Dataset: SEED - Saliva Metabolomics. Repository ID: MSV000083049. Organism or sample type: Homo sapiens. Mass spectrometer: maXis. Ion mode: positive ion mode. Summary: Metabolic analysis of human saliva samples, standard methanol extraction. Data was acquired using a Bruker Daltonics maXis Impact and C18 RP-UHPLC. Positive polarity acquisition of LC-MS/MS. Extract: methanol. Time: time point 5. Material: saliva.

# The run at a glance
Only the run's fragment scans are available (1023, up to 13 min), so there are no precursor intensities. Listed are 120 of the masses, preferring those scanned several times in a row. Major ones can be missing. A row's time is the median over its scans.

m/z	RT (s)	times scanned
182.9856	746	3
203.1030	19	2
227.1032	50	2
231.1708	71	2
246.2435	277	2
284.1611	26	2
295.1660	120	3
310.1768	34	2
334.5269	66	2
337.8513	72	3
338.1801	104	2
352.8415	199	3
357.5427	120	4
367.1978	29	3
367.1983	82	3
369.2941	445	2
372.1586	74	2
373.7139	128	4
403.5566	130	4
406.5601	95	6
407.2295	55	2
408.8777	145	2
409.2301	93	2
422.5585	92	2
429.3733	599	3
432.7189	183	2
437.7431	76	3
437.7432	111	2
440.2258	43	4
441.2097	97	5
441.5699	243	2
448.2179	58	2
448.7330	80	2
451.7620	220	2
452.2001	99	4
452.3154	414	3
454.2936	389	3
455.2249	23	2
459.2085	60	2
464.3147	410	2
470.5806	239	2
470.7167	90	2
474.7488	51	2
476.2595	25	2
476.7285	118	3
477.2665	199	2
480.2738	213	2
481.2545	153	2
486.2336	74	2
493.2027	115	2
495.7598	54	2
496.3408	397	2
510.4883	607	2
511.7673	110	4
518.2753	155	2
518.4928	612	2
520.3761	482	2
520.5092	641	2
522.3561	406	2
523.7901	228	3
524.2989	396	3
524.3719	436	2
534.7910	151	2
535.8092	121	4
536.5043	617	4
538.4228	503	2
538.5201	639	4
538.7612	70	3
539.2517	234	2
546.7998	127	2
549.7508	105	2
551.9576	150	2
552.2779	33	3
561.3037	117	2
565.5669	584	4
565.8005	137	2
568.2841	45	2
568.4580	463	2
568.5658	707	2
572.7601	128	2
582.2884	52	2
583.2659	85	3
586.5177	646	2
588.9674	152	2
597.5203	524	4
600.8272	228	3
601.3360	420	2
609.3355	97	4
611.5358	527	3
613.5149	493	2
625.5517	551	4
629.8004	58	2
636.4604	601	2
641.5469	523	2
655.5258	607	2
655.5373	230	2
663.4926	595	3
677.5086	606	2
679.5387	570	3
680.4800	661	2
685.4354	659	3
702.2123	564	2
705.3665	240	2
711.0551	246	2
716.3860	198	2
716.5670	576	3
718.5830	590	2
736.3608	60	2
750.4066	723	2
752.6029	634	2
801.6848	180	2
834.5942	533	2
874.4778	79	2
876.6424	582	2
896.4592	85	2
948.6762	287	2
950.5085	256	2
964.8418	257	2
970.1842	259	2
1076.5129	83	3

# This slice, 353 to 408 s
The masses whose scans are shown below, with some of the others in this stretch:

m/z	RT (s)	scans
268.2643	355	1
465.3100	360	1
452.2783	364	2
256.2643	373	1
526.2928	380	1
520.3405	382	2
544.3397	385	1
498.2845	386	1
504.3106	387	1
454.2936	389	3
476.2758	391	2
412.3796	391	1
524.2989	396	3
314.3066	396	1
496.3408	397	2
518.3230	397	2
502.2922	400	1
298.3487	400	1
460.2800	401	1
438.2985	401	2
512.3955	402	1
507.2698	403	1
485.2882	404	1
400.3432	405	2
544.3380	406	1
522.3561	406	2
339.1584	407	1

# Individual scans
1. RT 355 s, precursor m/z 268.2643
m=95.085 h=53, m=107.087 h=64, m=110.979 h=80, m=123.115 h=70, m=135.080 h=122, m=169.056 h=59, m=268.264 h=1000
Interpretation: Best ion formula, uncertain: C17H34NO+.

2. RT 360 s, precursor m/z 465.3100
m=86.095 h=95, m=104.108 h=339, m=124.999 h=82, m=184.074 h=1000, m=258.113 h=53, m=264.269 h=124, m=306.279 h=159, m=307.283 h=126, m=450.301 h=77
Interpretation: Best ion formula, uncertain: C22H46N2O6P+. (p = 0.70).
Peak assignments: 104.108: C5H14NO+ | 184.074: C5H15NO4P+ | 264.269: C18H34N+ | 306.279: C20H36NO+

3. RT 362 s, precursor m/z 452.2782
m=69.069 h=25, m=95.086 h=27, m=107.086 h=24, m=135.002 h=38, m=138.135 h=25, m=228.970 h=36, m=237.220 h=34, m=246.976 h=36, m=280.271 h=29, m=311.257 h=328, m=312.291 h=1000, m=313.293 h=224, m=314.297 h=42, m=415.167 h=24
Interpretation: LPE 16:1, C21H42NO7P, [M+H]+; lysophosphatidylethanolamine by its class-specific fragments.
Peak assignments: 312.291: C19H38NO2+

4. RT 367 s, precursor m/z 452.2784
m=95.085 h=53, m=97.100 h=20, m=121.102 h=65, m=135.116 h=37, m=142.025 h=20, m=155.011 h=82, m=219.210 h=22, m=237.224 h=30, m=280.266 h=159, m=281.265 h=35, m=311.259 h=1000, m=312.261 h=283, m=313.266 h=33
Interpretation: Lipid: LPE 16:1 (C21H42NO7P, [M+H]+).
Peak assignments: 95.085: C7H11+ | 121.102: C9H13+ | 155.011: C3H8O5P+ | 311.259: C19H35O3+

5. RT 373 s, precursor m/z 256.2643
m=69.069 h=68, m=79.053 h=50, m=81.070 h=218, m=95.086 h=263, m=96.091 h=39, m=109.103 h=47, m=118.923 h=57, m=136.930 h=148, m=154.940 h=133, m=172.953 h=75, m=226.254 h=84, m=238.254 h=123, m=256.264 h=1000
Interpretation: Composition C16H34NO+; not identified further. (p = 0.99).
Peak assignments: 69.069: C5H9+ | 81.070: C6H9+ | 95.086: C7H11+ | 238.254: C16H32N+ (H2O lost) | 256.264: C16H34NO+ (precursor)

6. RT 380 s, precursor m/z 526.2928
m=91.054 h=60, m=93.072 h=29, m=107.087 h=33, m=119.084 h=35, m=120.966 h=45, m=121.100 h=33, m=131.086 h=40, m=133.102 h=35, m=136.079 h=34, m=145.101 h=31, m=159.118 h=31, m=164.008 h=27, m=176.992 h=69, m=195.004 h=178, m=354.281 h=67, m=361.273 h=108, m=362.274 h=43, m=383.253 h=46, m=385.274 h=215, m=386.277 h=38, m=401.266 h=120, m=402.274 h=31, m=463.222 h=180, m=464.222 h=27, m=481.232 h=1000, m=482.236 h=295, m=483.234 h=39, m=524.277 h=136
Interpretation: Composition C27H45NO7P+; not identified further. This scan alone may not settle the call.

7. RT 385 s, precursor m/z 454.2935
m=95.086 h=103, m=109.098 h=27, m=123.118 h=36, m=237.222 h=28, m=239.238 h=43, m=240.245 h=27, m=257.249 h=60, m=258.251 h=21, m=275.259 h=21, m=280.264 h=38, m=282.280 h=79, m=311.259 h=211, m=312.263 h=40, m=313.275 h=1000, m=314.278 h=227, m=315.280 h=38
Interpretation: Lipid: LPE 16:0 (C21H44NO7P, [M+H]+).
Peak assignments: 95.086: C7H11+ | 239.238: C16H31O+ | 282.280: C18H36NO+ | 311.259: C19H35O3+ | 313.275: C19H37O3+

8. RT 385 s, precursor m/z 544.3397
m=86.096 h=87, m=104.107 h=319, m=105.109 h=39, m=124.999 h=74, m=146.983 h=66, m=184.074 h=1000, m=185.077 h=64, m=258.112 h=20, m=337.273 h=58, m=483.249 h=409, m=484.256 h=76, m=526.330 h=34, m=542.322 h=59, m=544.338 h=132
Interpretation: Probably LPC 20:4, C28H50NO7P, as [M+H]+. (p = 0.73).
Peak assignments: 86.096: C5H12N+ | 104.107: C5H14NO+ | 184.074: C5H15NO4P+ | 337.273: C21H37O3+ | 544.338: C28H51NO7P+ (precursor)

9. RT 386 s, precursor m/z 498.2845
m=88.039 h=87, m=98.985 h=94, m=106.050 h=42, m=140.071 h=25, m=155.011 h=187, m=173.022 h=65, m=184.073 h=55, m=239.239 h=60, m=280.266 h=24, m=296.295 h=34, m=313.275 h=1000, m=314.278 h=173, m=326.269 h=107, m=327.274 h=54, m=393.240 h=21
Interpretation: Probably LPS 16:0, C22H44NO9P, as [M+H]+. (p = 0.76).
Peak assignments: 88.039: C3H6NO2+ | 98.985: H4O4P+ | 106.050: C3H8NO3+ | 155.011: C3H8O5P+ | 173.022: C3H10O6P+ | 184.073: C5H15NO4P+ | 313.275: C19H37O3+ | 326.269: C19H36NO3+

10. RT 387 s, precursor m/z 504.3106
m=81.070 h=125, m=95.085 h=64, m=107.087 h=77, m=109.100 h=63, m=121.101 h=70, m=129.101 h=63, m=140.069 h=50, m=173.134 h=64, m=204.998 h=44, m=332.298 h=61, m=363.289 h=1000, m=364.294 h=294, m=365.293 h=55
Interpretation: Level 3: LPE 20:3 | C25H46NO7P | [M+H]+.
Peak assignments: 81.070: C6H9+ | 95.085: C7H11+ | 121.101: C9H13+ | 363.289: C23H39O3+

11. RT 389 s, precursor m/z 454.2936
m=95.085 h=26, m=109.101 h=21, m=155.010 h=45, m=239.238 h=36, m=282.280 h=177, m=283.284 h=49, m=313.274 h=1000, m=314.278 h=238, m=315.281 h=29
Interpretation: [M+H]+ of LPE 16:0, C21H44NO7P (rule-based lipid annotation). The spectrum gives chain length, not branching or attachment site.
Peak assignments: 155.010: C3H8O5P+ | 282.280: C18H36NO+ | 313.274: C19H37O3+

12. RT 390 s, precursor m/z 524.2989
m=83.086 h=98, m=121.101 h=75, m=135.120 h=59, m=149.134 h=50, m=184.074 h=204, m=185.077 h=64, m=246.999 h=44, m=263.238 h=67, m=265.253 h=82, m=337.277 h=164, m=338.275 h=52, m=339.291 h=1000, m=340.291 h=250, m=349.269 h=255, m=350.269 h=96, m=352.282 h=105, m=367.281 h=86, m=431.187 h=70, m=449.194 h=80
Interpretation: Likely formula C24H46NO9P ([M+H]+, ion C24H47NO9P+). (p = 0.94). Likely class: Glycerophospholipids.
Peak assignments: 83.086: C6H11+ | 121.101: C9H13+ | 184.074: C5H15NO4P+ | 265.253: C18H33O+ | 339.291: C21H39O3+

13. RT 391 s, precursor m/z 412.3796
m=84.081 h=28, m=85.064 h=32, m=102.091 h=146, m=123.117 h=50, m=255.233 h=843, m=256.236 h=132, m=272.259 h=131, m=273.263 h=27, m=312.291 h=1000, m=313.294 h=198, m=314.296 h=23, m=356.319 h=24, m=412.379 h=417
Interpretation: Likely formula C25H49NO3 ([M+H]+, ion C25H50NO3+). (p = 0.89).
Chance of each structure for C25H49NO3 [M+H]+: CCCCCCCCCCCCCC(=O)OCCN1C(C)(C)CC(O)CC1(C)C (in silico) (0.18) | not listed (0.82)
Peak assignments: 102.091: C5H12NO+ | 123.117: C9H15+ | 255.233: C16H31O2+ | 272.259: C16H34NO2+ | 312.291: C19H38NO2+ | 412.379: C25H50NO3+ (precursor)

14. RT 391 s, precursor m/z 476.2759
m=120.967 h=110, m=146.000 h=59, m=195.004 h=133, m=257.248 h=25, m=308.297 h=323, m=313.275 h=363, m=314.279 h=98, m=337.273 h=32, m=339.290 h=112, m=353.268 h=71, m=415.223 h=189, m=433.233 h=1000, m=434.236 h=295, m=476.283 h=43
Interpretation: Appears at about the same time as scan 7, and the two masses fit one molecule, C21H44NO7P, as [M+H]+ there and [M+Na]+ here. C21H44NO7P, [M+Na]+: LPE 16:0 or an isomer (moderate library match). Class: lysophosphatidylethanolamine.
Peak assignments: 146.000: C4H5NO3P+ | 195.004: C3H9NaO6P+ | 313.275: C19H37O3+ | 353.268: C19H38NaO4+ | 415.223: C19H37NaO6P+ (C2H7NO lost) | 433.233: C19H39NaO7P+ (C2H5N lost)

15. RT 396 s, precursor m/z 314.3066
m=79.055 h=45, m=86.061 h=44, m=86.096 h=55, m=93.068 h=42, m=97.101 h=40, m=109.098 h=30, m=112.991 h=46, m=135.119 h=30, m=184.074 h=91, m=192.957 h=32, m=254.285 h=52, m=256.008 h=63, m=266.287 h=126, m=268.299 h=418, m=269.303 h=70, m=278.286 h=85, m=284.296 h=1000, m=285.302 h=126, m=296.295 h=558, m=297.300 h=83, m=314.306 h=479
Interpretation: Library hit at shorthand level: SPB 19:1;O2 | C19H39NO2 | [M+H]+.
Peak assignments: 254.285: C17H36N+ (C2H4O2 lost) | 268.299: C18H38N+ (CH2O2 lost) | 284.296: C18H38NO+ (CH2O lost) | 296.295: C19H38NO+ (H2O lost) | 314.306: C19H40NO2+ (precursor)

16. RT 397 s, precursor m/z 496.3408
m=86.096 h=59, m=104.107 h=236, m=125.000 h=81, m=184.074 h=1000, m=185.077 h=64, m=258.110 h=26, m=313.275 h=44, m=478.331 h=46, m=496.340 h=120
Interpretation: Level 3: LPC 16:0 | C24H50NO7P | [M+H]+.
Peak assignments: 86.096: C5H12N+ | 104.107: C5H14NO+ | 125.000: C2H6O4P+ | 184.074: C5H15NO4P+ | 313.275: C19H37O3+ | 478.331: C24H49NO6P+ (H2O lost) | 496.340: C24H51NO7P+ (precursor)

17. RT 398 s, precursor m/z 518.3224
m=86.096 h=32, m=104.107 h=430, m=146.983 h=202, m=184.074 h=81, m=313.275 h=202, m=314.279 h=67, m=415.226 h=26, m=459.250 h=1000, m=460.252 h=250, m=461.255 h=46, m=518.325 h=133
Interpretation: Elutes with scan 16, and the two masses fit one molecule, C24H50NO7P, as [M+H]+ there and [M+Na]+ here. Tentative: LPC 16:0 (C24H50NO7P, [M+Na]+).
Peak assignments: 86.096: C5H12N+ | 104.107: C5H14NO+ | 313.275: C19H37O3+ | 459.250: C21H41NaO7P+ (C3H9N lost) | 518.325: C24H50NNaO7P+ (precursor)

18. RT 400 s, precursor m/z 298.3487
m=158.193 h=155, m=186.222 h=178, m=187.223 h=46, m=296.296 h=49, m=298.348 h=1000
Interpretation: Composition C20H44N+; not identified further. This scan alone may not settle the call.

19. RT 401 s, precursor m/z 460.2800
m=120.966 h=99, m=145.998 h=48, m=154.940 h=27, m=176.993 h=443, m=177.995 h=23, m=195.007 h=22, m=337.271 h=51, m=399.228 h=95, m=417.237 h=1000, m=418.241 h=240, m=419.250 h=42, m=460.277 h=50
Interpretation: Tentatively the lipid LPE O-16:1 (C21H44NO6P, [M+Na]+). (p = 0.54).
Peak assignments: 145.998: C2H6NNaO3P+ | 176.993: C3H7NaO5P+ | 337.271: C19H38NaO3+ | 399.228: C19H37NaO5P+ (C2H7NO lost) | 417.237: C19H39NaO6P+ (C2H5N lost) | 460.277: C21H44NNaO6P+ (precursor)

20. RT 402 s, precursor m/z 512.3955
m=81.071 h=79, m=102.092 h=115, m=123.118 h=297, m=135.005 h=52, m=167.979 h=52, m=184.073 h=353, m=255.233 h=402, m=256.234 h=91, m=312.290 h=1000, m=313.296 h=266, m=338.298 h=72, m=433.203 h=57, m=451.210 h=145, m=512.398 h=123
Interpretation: Fragments with one fitting formula: 102.092 C5H12NO+, 81.071 C6H9+.

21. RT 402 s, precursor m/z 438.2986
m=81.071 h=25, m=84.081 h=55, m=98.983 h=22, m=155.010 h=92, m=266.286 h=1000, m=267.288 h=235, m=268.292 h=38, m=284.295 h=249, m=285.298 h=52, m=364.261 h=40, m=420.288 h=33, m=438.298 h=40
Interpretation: Comes out with scan 19, and the two masses fit one molecule, C21H44NO6P, as [M+Na]+ there and [M+H]+ here. [M+H]+ of LPE O-16:1, C21H44NO6P; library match, given at the level the spectrum supports.
Peak assignments: 81.071: C6H9+ | 84.081: C5H10N+ | 155.010: C3H8O5P+ | 284.295: C18H38NO+ | 364.261: C18H39NO4P+ (C3H6O2 lost) | 420.288: C21H43NO5P+ (H2O lost) | 438.298: C21H45NO6P+ (precursor)

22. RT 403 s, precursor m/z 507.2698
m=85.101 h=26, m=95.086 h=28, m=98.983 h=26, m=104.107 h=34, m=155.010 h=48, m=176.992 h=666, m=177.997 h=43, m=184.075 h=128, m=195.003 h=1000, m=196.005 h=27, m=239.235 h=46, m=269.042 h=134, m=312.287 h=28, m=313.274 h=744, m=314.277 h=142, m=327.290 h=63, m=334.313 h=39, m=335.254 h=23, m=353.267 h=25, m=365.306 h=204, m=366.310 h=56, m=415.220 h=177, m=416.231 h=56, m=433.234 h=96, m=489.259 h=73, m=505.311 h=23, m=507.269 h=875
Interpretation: Probably LPG 16:0, C22H45O9P, as [M+Na]+. (p = 0.90).
Peak assignments: 176.992: C3H7NaO5P+ | 195.003: C3H9NaO6P+ | 313.274: C19H37O3+ | 327.290: C20H39O3+ | 489.259: C22H43NaO8P+ (H2O lost) | 507.269: C22H45NaO9P+ (precursor)

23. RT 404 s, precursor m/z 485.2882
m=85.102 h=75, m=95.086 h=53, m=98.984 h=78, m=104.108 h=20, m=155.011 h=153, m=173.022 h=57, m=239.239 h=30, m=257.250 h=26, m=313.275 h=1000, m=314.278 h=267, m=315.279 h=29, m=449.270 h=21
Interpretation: Elutes with scan 22, and together they fit one molecule, C22H45O9P, as [M+Na]+ there and [M+H]+ here. C22H45O9P, seen as [M+H]+: LPG 16:0. (lysophosphatidylglycerol).
Peak assignments: 155.011: C3H8O5P+ | 173.022: C3H10O6P+ | 313.275: C19H37O3+

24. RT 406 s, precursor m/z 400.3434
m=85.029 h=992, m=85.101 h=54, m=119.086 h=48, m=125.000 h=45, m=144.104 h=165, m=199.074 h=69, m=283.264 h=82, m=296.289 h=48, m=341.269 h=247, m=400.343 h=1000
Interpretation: Composition C23H46NO4+; not identified further. (p = 1.00). Likely class: Fatty Acyls.
Peak assignments: 85.029: C4H5O2+ | 85.101: C6H13+ | 119.086: C9H11+ | 283.264: C18H35O2+ | 341.269: C20H37O4+ (C3H9N lost) | 400.343: C23H46NO4+ (precursor)

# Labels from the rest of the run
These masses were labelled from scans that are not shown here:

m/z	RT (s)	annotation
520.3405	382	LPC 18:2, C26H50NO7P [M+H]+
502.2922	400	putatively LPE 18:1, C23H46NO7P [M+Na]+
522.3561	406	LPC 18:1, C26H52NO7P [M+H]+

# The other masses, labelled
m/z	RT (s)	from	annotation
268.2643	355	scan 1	tentatively C17H34NO+
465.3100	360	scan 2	tentatively C22H46N2O6P+
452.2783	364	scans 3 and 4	LPE 16:1, C21H42NO7P [M+H]+
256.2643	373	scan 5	C16H34NO+
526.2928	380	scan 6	probably C27H45NO7P+
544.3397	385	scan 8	likely LPC 20:4, C28H50NO7P [M+H]+
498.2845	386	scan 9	likely LPS 16:0, C22H44NO9P [M+H]+
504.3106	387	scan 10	LPE 20:3, C25H46NO7P [M+H]+
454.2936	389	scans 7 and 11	LPE 16:0, C21H44NO7P [M+H]+
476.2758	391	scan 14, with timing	probably [M+Na]+ of the molecule that gives 454.2936 (LPE 16:0)
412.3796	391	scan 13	probably C25H49NO3 [M+H]+
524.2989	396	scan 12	probably C24H46NO9P [M+H]+
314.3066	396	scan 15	putatively SPB 19:1;O2, C19H39NO2 [M+H]+
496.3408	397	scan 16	LPC 16:0, C24H50NO7P [M+H]+
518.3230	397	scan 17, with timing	probably [M+Na]+ of the molecule that gives 496.3408 (LPC 16:0)
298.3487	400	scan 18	probably C20H44N+
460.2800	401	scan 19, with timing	probably [M+Na]+ of the molecule that gives 438.2985 (putatively LPE O-16:1)
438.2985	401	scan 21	putatively LPE O-16:1, C21H44NO6P [M+H]+
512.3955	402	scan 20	no label
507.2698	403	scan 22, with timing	probably [M+Na]+ of the molecule that gives 485.2882 (putatively LPG 16:0)
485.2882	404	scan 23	putatively LPG 16:0, C22H45O9P [M+H]+
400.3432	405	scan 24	C23H46NO4+
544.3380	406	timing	probably [M+Na]+ of the molecule that gives 522.3561 (LPC 18:1)
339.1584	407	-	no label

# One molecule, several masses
- At 389 s, 2 masses probably come from one molecule, LPE 16:0 (C21H44NO7P): 454.2936 [M+H]+ and 476.2758 [M+Na]+.
- At 397 s, 2 masses probably come from one molecule, LPC 16:0 (C24H50NO7P): 496.3408 [M+H]+ and 518.3230 [M+Na]+.
- At 401 s, 2 masses probably come from one molecule, putatively LPE O-16:1 (C21H44NO6P): 438.2985 [M+H]+ and 460.2800 [M+Na]+.
- At 404 s, 2 masses probably come from one molecule, putatively LPG 16:0 (C22H45O9P): 485.2882 [M+H]+ and 507.2698 [M+Na]+.
- At 406 s, 2 masses probably come from one molecule, LPC 18:1 (C26H52NO7P): 522.3561 [M+H]+ and 544.3380 [M+Na]+.